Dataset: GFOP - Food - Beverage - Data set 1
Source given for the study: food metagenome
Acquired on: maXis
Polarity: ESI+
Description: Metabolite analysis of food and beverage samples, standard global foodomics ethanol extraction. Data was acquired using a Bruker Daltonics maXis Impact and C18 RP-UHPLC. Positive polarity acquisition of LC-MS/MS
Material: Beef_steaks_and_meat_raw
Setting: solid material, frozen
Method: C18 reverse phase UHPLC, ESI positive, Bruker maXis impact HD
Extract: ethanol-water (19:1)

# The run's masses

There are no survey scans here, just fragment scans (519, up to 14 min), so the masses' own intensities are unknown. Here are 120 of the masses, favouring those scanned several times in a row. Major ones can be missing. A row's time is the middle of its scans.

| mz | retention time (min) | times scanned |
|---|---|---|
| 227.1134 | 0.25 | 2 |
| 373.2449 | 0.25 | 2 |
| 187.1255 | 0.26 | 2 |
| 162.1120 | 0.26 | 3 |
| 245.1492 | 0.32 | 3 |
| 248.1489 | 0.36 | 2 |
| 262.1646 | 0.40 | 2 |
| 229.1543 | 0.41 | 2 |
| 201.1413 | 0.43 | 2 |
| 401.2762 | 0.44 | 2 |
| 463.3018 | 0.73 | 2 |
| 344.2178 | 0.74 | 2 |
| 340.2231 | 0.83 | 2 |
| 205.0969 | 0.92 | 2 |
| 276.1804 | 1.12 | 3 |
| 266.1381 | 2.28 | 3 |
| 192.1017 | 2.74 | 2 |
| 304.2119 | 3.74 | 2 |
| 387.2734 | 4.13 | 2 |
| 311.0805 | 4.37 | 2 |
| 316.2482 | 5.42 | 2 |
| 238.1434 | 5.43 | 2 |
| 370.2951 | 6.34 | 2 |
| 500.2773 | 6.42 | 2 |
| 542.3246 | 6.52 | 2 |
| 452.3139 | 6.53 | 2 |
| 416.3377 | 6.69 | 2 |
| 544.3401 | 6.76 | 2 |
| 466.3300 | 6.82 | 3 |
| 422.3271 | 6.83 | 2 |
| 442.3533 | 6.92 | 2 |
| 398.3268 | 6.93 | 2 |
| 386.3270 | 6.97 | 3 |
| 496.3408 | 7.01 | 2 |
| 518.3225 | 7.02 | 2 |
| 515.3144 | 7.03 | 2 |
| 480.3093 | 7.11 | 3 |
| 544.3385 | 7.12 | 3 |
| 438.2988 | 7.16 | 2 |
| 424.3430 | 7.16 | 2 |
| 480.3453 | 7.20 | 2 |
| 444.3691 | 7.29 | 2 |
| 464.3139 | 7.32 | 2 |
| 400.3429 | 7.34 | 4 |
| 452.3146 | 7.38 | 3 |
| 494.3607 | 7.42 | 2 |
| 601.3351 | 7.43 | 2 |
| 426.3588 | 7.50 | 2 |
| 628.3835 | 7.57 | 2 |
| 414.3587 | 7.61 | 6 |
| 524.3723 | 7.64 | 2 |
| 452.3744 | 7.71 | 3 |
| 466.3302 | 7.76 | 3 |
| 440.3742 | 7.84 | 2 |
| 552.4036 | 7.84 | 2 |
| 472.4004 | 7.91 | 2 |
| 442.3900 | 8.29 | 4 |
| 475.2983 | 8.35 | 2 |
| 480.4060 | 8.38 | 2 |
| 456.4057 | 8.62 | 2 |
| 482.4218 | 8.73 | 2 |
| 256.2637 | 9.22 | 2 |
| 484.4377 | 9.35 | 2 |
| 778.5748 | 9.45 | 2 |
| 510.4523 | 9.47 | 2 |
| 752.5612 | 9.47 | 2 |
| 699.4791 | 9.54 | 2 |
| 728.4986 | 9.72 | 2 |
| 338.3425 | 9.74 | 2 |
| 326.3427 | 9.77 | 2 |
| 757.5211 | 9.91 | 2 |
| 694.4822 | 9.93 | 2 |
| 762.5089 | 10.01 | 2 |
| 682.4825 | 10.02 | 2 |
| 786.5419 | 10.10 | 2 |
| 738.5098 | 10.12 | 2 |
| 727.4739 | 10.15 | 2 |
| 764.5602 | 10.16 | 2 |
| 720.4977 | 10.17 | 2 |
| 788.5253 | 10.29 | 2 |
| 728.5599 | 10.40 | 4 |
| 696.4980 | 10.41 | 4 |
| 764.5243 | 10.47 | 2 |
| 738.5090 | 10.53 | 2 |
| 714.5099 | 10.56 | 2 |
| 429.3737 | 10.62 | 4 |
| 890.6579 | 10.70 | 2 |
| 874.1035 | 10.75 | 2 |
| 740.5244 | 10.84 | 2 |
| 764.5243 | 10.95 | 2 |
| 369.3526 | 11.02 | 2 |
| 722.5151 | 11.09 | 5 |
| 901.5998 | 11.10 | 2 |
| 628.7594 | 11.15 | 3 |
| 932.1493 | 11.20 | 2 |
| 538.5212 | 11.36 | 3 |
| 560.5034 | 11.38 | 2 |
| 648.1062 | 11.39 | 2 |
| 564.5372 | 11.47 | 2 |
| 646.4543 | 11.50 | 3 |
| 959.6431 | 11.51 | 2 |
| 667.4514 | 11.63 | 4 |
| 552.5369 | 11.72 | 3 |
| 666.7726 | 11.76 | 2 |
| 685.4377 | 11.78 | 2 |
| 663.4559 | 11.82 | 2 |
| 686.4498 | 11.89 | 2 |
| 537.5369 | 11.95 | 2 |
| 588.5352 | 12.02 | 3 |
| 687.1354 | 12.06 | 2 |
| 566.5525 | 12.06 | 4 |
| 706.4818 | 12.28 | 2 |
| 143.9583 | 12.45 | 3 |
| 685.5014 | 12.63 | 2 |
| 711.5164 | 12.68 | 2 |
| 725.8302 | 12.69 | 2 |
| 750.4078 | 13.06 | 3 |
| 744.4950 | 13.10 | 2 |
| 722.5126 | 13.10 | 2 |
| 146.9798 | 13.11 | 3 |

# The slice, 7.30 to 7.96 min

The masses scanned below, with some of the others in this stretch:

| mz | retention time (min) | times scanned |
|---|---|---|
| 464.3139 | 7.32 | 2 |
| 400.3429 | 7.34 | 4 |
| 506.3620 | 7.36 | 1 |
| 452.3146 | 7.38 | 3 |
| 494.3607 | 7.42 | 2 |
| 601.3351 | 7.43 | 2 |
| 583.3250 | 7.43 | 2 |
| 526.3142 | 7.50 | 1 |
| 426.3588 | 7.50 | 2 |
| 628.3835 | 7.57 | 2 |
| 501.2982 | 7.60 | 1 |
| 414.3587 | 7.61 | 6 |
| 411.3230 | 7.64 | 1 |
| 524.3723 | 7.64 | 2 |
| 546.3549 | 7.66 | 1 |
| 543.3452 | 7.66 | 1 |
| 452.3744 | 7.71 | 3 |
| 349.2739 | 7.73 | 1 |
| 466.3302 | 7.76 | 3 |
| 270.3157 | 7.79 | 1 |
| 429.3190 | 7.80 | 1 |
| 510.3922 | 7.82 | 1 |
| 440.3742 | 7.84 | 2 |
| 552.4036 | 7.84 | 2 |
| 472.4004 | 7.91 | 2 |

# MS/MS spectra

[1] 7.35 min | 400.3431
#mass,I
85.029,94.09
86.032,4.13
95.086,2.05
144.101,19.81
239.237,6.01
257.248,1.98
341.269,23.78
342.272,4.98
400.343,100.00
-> The ion is C23H46NO4+. Estimated probability 1.00. Likely class: Fatty Acyls.
Peaks:
- 85.029 C4H5O2+
- 144.101 C7H14NO2+
- 239.237 C16H31O+ loss of C7H15NO3
- 341.269 C20H37O4+ loss of C3H9N
- 400.343 C23H46NO4+ (precursor)

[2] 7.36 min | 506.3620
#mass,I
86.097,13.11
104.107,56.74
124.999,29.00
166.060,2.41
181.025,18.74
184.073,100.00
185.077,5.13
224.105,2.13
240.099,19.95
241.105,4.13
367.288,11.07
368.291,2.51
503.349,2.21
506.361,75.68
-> A weak lead: LPC O-18:2, C26H52NO6P, [M+H]+. Estimated probability 0.51.
Peaks:
- 86.097 C5H12N+
- 104.107 C5H14NO+
- 124.999 C2H6O4P+
- 181.025 C5H10O5P+
- 184.073 C5H15NO4P+
- 240.099 C8H19NO5P+
- 367.288 C25H37NO+•
- 506.361 C26H53NO6P+ (precursor)

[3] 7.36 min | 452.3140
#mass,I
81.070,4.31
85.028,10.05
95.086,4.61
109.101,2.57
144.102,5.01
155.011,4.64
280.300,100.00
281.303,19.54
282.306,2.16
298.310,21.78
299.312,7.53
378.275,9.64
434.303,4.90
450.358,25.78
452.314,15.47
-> Likely the lipid LPE O-17:1 (C22H46NO6P, [M+H]+). Estimated probability 0.90.
Peaks:
- 81.070 C6H9+
- 85.028 C4H5O2+
- 95.086 C7H11+
- 144.102 C7H14NO2+
- 155.011 C3H8O5P+
- 280.300 C19H38N+ loss of C3H9O6P
- 298.310 C19H40NO+ loss of C3H7O5P
- 378.275 C19H41NO4P+ loss of C3H6O2
- 434.303 C22H45NO5P+ loss of H2O
- 452.314 C22H47NO6P+ (precursor)

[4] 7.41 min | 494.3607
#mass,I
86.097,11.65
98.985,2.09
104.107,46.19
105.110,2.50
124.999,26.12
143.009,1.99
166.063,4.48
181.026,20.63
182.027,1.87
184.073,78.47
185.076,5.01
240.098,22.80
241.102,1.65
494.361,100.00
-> C25H53NO6P+; most likely C25H52NO6P as [M+H]+. No structure assigned. Estimated probability 0.99. Likely class: Glycerophospholipids.
Peaks:
- 86.097 C5H12N+
- 104.107 C5H14NO+
- 124.999 C2H6O4P+
- 166.063 C5H13NO3P+
- 181.026 C5H10O5P+
- 184.073 C5H15NO4P+
- 240.098 C8H19NO5P+
- 494.361 C25H53NO6P+ (precursor)

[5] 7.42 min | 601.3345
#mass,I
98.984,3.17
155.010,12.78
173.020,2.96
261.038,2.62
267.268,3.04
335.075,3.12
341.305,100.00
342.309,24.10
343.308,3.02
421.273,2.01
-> Likely the lipid LPI 18:0 (C27H53O12P, [M+H]+). Estimated probability 0.78.
Peaks:
- 155.010 C3H8O5P+
- 341.305 C21H41O3+

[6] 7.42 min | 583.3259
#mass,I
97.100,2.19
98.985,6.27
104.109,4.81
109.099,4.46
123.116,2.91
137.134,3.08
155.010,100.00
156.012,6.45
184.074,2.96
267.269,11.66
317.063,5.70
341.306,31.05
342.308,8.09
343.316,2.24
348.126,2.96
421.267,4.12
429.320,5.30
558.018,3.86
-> Likely the lipid LPI 18:0 (C27H53O12P, [M+H-H2O]+). Estimated probability 0.77.
Peaks:
- 98.985 H4O4P+
- 155.010 C3H8O5P+
- 267.269 C18H35O+
- 341.306 C21H41O3+
- 429.320 C24H45O6+ loss of C3H7O5P

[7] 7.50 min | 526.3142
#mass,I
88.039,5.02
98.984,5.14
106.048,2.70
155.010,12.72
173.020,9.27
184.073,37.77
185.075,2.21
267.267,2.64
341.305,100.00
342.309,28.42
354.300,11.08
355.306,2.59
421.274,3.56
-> A weak lead: LPS 18:0, C24H48NO9P, [M+H]+. Estimated probability 0.57.
Peaks:
- 88.039 C3H6NO2+
- 98.984 H4O4P+
- 155.010 C3H8O5P+
- 173.020 C3H10O6P+
- 184.073 C5H15NO4P+
- 341.305 C21H41O3+ loss of C3H8NO6P
- 354.300 C21H40NO3+ loss of C3H9O6P

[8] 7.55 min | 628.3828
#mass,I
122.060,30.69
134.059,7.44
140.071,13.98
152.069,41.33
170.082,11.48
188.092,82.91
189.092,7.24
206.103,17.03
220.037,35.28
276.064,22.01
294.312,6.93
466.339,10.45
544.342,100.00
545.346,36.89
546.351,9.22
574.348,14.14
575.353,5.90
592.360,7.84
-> Mass differences fit 3 H2O to 574.348. Low-mass fragments fit 140.071 C7H10NO2+. Formula: undetermined. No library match.

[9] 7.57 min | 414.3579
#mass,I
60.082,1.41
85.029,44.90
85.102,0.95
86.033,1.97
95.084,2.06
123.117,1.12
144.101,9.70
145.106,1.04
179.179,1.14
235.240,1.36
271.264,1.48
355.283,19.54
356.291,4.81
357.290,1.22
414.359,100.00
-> acylcarnitine; CAR 17:0; C24H47NO4; [M+H]+. The spectrum gives chain length, not branching or attachment site.
Peaks:
- 85.029 C4H5O2+
- 95.084 C7H11+
- 144.101 C7H14NO2+
- 355.283 C21H39O4+ loss of C3H9N
- 414.359 C24H48NO4+ (precursor)

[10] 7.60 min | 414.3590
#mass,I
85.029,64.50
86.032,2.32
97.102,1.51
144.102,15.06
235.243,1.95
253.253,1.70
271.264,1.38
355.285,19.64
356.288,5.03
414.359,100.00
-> acylcarnitine; CAR 17:0; C24H47NO4; [M+H]+. The spectrum gives chain length, not branching or attachment site.
Peaks:
- 85.029 C4H5O2+
- 144.102 C7H14NO2+
- 355.285 C21H39O4+ loss of C3H9N
- 414.359 C24H48NO4+ (precursor)

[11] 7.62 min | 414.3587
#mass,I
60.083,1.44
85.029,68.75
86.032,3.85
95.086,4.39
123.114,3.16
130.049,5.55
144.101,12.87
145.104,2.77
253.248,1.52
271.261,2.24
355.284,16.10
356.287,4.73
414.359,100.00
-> Level 3: CAR 17:0 | C24H47NO4 | [M+H]+.
Peaks:
- 85.029 C4H5O2+
- 95.086 C7H11+
- 130.049 C5H8NO3+
- 144.101 C7H14NO2+
- 355.284 C21H39O4+ loss of C3H9N
- 414.359 C24H48NO4+ (precursor)

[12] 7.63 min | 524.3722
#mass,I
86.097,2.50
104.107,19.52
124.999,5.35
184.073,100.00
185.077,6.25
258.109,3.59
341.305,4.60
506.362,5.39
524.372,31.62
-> [M+H]+ of LPC 18:0, C26H54NO7P (rule-based lipid annotation).
Peaks:
- 104.107 C5H14NO+
- 124.999 C2H6O4P+
- 184.073 C5H15NO4P+
- 341.305 C21H41O3+ loss of C5H14NO4P
- 506.362 C26H53NO6P+ loss of H2O
- 524.372 C26H55NO7P+ (precursor)

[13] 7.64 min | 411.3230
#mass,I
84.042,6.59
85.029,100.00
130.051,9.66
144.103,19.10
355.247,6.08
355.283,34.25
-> Tentative composition C21H48O5P+. May be an in-source fragment. Estimated probability 0.78.
Peaks:
- 85.029 C4H5O2+

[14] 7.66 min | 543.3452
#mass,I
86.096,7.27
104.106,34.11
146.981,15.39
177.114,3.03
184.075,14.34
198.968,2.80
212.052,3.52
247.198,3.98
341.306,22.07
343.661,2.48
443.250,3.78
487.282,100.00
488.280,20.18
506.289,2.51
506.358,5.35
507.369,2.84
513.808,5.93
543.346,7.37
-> Tentative composition C24H52N2O9P+. This ion alone may not settle the call.

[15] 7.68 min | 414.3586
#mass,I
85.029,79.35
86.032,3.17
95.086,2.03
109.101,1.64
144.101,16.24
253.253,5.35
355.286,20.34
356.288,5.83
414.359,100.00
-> acylcarnitine; CAR 17:0; C24H47NO4; [M+H]+.
Peaks:
- 85.029 C4H5O2+
- 144.101 C7H14NO2+
- 253.253 C17H33O+ loss of C7H15NO3
- 355.286 C21H39O4+ loss of C3H9N
- 414.359 C24H48NO4+ (precursor)

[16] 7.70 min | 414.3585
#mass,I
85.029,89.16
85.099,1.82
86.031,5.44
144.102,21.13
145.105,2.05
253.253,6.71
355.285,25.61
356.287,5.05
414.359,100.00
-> CAR 17:0, C24H47NO4, [M+H]+; acylcarnitine by its class-specific fragments.
Peaks:
- 85.029 C4H5O2+
- 144.102 C7H14NO2+
- 253.253 C17H33O+ loss of C7H15NO3
- 355.285 C21H39O4+ loss of C3H9N
- 414.359 C24H48NO4+ (precursor)

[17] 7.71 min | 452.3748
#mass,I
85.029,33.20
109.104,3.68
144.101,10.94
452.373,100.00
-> The ion is C27H50NO4+. Estimated probability 0.98. Likely class: Fatty Acyls.
Peaks:
- 85.029 C4H5O2+
- 144.101 C7H14NO2+
- 452.373 C27H50NO4+ (precursor)

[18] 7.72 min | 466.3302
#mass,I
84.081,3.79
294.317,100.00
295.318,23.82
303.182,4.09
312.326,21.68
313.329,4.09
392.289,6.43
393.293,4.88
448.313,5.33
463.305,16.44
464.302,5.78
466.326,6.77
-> C23H49NO6P+; most likely C23H48NO6P as [M+H]+. No structure assigned. Estimated probability 0.96. Likely class: Glycerophospholipids.
Peaks:
- 294.317 C20H40N+ loss of C3H9O6P
- 312.326 C20H42NO+ loss of C3H7O5P
- 392.289 C20H43NO4P+ loss of C3H6O2
- 466.326 C23H49NO6P+ (precursor)
Structure candidates for C23H48NO6P [M+H]+, most likely first:
- CCCCCCCCC=CCCCCCCCCNCCOP(=O)(O)OCC(O)CO (in silico): 9%
- other: 91%

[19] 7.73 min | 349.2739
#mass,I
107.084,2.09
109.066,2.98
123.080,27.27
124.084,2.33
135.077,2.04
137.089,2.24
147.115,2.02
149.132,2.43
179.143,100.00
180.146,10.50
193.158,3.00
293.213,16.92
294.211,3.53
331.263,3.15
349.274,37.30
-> The ion is C22H37O3+. Estimated probability 1.00.
Peaks:
- 123.080 C8H11O+
- 179.143 C12H19O+ loss of C10H18O2
- 293.213 C18H29O3+ loss of C4H8
- 349.274 C22H37O3+ (precursor)

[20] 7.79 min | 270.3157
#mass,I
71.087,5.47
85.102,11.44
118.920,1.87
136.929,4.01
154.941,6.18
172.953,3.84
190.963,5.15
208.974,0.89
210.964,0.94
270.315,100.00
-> The ion is C18H40N+.

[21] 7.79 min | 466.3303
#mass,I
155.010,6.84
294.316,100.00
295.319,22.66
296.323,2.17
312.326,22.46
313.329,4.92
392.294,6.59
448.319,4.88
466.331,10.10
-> C23H49NO6P+; most likely C23H48NO6P as [M+H]+. No structure assigned. Estimated probability 0.98. Likely class: Glycerophospholipids.
Peaks:
- 155.010 C3H8O5P+
- 294.316 C20H40N+ loss of C3H9O6P
- 312.326 C20H42NO+ loss of C3H7O5P
- 392.294 C20H43NO4P+ loss of C3H6O2
- 448.319 C23H47NO5P+ loss of H2O
- 466.331 C23H49NO6P+ (precursor)
Structure candidates for C23H48NO6P [M+H]+, most likely first:
- CCCCCCCCC=CCCCCCCCCNCCOP(=O)(O)OCC(O)CO (in silico): 9%
- other: 91%

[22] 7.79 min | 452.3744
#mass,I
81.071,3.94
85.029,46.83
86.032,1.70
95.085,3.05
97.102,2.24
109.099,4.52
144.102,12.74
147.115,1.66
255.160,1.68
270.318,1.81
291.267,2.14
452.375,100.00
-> The ion is C27H50NO4+. Estimated probability 1.00. Likely class: Fatty Acyls.
Peaks:
- 85.029 C4H5O2+
- 95.085 C7H11+
- 97.102 C7H13+
- 144.102 C7H14NO2+
- 291.267 C20H35O+ loss of C7H15NO3
- 452.375 C27H50NO4+ (precursor)

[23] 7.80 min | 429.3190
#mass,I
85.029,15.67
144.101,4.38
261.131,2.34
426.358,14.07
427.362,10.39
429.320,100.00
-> Tentative composition C24H45O6+. A better scan would help confirm this.

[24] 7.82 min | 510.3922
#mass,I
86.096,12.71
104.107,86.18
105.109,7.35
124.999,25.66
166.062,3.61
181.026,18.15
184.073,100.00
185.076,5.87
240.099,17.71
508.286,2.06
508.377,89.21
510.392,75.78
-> C26H57NO6P+; most likely C26H56NO6P as [M+H]+. No structure assigned. Estimated probability 0.98. Likely class: Glycerophospholipids.
Peaks:
- 86.096 C5H12N+
- 104.107 C5H14NO+
- 124.999 C2H6O4P+
- 181.026 C5H10O5P+
- 184.073 C5H15NO4P+
- 240.099 C8H19NO5P+
- 510.392 C26H57NO6P+ (precursor)

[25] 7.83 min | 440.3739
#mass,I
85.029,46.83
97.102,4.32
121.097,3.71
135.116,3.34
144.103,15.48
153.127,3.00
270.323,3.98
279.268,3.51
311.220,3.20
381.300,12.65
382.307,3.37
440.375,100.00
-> Level 3: CAR 19:1 | C26H49NO4 | [M+H]+.
Peaks:
- 85.029 C4H5O2+
- 97.102 C7H13+
- 135.116 C10H15+
- 144.103 C7H14NO2+
- 153.127 C10H17O+
- 279.268 C19H35O+ loss of C7H15NO3
- 311.220 C18H31O4+ loss of C8H19N
- 381.300 C23H41O4+ loss of C3H9N
- 440.375 C26H50NO4+ (precursor)

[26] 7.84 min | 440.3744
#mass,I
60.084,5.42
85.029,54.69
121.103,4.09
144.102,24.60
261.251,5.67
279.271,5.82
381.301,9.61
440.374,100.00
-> Fragments are those of a acylcarnitine. Mass fits CAR 19:1, C26H49NO4, as [M+H]+. The chain is known only by its carbons and double bonds.
Peaks:
- 85.029 C4H5O2+
- 144.102 C7H14NO2+
- 381.301 C23H41O4+ loss of C3H9N
- 440.374 C26H50NO4+ (precursor)

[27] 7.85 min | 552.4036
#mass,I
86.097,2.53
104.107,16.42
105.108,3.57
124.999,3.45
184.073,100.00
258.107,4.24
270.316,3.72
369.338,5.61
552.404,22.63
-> lysophosphatidylcholine; LPC 20:0; C28H58NO7P; [M+H]+.
Peaks:
- 104.107 C5H14NO+
- 184.073 C5H15NO4P+
- 552.404 C28H59NO7P+ (precursor)

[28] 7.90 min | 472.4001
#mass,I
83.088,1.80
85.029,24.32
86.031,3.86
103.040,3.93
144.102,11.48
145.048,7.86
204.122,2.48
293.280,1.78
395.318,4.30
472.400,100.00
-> Fragments are those of a acylcarnitine. Mass fits CAR 20:0;O, C27H53NO5, as [M+H]+.
Peaks:
- 85.029 C4H5O2+
- 103.040 C4H7O3+
- 144.102 C7H14NO2+
- 204.122 C9H18NO4+
- 472.400 C27H54NO5+ (precursor)

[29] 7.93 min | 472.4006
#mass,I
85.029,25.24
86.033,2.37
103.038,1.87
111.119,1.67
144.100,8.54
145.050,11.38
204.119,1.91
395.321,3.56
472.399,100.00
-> The ion is C27H54NO5+. This ion alone may not settle the call. Estimated probability 0.93.
Peaks:
- 85.029 C4H5O2+
- 145.050 C6H9O4+
- 472.399 C27H54NO5+ (precursor)

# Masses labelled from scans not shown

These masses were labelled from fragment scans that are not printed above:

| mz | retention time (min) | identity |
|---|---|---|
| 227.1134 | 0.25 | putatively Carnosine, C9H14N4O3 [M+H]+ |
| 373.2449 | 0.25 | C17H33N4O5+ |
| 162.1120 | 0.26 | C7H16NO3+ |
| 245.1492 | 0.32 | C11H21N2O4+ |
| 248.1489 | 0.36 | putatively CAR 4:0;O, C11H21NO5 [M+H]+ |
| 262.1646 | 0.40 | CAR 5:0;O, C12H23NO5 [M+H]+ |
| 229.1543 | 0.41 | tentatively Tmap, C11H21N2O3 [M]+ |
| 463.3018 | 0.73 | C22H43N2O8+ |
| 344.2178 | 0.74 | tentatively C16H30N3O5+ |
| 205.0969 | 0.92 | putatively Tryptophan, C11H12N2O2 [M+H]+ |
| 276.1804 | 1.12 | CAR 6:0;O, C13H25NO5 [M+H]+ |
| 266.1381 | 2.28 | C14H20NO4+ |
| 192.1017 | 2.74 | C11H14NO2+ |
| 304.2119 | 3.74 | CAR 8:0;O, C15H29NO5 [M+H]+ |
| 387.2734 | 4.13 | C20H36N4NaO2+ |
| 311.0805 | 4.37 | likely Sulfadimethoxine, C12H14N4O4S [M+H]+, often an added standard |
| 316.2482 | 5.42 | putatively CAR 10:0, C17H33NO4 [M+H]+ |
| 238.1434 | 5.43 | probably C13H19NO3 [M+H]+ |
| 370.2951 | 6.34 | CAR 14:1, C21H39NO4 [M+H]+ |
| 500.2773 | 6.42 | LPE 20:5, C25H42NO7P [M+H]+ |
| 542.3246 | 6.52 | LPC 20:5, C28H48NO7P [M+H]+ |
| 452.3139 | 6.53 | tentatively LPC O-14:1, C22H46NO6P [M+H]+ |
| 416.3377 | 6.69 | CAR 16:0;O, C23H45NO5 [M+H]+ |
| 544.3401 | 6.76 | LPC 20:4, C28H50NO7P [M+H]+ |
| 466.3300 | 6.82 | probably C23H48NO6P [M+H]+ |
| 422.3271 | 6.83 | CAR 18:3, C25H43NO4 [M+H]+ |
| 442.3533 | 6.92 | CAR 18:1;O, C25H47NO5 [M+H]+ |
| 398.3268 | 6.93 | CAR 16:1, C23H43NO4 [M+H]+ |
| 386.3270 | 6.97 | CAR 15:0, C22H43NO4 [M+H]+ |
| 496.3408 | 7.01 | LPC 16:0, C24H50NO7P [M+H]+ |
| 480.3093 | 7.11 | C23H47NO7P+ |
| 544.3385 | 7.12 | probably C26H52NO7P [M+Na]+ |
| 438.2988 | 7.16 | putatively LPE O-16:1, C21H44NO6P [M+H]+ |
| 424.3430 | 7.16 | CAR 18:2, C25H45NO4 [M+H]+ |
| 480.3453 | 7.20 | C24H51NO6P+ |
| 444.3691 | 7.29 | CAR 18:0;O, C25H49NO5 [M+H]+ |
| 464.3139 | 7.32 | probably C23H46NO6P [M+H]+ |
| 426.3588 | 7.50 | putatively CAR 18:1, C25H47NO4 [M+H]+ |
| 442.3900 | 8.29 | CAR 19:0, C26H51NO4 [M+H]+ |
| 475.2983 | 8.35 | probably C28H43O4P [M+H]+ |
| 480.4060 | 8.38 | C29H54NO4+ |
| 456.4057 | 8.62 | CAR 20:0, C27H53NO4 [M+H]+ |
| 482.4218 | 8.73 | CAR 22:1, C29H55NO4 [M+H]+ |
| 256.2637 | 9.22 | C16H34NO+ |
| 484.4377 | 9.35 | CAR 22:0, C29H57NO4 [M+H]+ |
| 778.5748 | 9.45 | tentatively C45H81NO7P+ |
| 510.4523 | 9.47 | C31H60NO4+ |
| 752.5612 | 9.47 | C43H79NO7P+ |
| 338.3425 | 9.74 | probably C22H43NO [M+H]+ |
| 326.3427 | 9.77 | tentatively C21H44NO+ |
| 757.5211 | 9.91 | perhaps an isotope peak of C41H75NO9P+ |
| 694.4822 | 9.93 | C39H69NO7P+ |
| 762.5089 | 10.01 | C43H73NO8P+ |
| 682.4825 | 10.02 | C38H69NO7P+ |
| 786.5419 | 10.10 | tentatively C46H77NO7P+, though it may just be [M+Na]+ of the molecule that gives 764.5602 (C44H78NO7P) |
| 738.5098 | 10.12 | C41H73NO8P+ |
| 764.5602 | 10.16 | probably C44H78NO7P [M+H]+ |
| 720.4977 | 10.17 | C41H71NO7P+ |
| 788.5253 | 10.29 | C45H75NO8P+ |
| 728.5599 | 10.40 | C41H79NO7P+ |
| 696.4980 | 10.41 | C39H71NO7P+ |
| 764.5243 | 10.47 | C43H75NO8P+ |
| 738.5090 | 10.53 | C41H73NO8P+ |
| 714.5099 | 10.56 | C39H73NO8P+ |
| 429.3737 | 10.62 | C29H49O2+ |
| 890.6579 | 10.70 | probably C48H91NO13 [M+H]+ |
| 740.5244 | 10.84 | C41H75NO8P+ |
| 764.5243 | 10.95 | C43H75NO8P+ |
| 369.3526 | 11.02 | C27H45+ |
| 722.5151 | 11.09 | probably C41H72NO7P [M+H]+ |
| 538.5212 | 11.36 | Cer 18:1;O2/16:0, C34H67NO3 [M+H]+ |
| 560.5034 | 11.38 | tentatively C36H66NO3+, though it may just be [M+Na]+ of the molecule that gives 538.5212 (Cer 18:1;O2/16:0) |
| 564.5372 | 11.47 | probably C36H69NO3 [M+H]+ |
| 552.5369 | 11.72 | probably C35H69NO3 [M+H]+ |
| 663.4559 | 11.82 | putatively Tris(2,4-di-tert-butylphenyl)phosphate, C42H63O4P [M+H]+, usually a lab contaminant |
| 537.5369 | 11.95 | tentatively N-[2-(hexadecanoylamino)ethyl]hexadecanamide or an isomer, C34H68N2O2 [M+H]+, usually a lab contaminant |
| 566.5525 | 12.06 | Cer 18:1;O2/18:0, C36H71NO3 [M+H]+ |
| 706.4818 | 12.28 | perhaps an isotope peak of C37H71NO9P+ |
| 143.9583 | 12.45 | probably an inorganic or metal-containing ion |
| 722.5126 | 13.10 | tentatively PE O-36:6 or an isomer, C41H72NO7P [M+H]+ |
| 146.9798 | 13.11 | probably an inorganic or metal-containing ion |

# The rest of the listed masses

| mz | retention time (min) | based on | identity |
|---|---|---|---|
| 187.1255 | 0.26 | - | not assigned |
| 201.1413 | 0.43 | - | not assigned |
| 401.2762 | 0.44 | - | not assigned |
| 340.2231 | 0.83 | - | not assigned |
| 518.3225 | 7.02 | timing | probably [M+Na]+ of the molecule that gives 496.3408 (LPC 16:0) |
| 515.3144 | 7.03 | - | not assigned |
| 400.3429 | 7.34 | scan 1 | C23H46NO4+ |
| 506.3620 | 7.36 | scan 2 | tentatively LPC O-18:2, C26H52NO6P [M+H]+ |
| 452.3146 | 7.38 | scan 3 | likely LPE O-17:1, C22H46NO6P [M+H]+ |
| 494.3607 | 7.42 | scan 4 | probably C25H52NO6P [M+H]+ |
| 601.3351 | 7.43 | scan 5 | likely LPI 18:0, C27H53O12P [M+H]+ |
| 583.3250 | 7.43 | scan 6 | likely LPI 18:0, C27H53O12P [M+H-H2O]+ |
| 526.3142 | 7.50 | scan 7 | tentatively LPS 18:0, C24H48NO9P [M+H]+ |
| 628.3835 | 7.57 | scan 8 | not assigned |
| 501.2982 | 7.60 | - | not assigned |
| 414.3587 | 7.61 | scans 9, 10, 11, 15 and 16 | CAR 17:0, C24H47NO4 [M+H]+ |
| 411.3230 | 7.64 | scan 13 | tentatively C21H48O5P+ |
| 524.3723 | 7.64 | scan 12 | LPC 18:0, C26H54NO7P [M+H]+ |
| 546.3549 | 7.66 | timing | probably [M+Na]+ of the molecule that gives 524.3723 (LPC 18:0) |
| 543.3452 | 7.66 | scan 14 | tentatively C24H52N2O9P+ |
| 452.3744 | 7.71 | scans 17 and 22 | C27H50NO4+ |
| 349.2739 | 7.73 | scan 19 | C22H37O3+ |
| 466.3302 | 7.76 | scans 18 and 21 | probably C23H48NO6P [M+H]+ |
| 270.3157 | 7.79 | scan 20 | probably C18H40N+ |
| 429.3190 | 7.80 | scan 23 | tentatively C24H45O6+ |
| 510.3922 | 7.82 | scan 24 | probably C26H56NO6P [M+H]+ |
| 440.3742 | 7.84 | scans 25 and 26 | CAR 19:1, C26H49NO4 [M+H]+ |
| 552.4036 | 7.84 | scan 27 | LPC 20:0, C28H58NO7P [M+H]+ |
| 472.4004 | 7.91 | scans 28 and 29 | CAR 20:0;O, C27H53NO5 [M+H]+ |
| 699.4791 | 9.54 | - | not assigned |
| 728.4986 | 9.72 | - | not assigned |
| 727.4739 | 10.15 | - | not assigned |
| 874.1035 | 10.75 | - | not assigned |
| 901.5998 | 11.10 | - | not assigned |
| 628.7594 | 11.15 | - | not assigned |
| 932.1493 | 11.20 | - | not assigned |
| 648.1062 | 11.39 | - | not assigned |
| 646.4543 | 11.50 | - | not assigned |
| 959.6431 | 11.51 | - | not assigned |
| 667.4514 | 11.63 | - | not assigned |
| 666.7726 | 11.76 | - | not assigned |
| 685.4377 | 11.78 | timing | probably [M+Na]+ of the molecule that gives 663.4559 (putatively Tris(2,4-di-tert-butylphenyl)phosphate), usually a lab contaminant |
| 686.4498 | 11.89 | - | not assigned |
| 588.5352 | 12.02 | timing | probably [M+Na]+ of the molecule that gives 566.5525 (Cer 18:1;O2/18:0) |
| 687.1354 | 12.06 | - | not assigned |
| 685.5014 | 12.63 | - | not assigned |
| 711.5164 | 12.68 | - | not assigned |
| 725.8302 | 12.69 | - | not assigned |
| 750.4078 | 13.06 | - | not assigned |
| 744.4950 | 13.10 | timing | probably [M+Na]+ of the molecule that gives 722.5126 (tentatively PE O-36:6 or an isomer) |

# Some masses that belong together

- At 7.01 min, 2 masses probably come from one molecule, LPC 16:0 (C24H50NO7P): 496.3408 [M+H]+ and 518.3225 [M+Na]+.
- At 7.64 min, 2 masses probably come from one molecule, LPC 18:0 (C26H54NO7P): 524.3723 [M+H]+ and 546.3549 [M+Na]+.
- At 11.82 min, 2 masses probably come from one molecule, putatively Tris(2,4-di-tert-butylphenyl)phosphate (C42H63O4P), usually a lab contaminant: 663.4559 [M+H]+ and 685.4377 [M+Na]+.
- At 12.06 min, 2 masses probably come from one molecule, Cer 18:1;O2/18:0 (C36H71NO3): 566.5525 [M+H]+ and 588.5352 [M+Na]+.
- At 13.10 min, 2 masses probably come from one molecule, tentatively PE O-36:6 or an isomer (C41H72NO7P): 722.5126 [M+H]+ and 744.4950 [M+Na]+.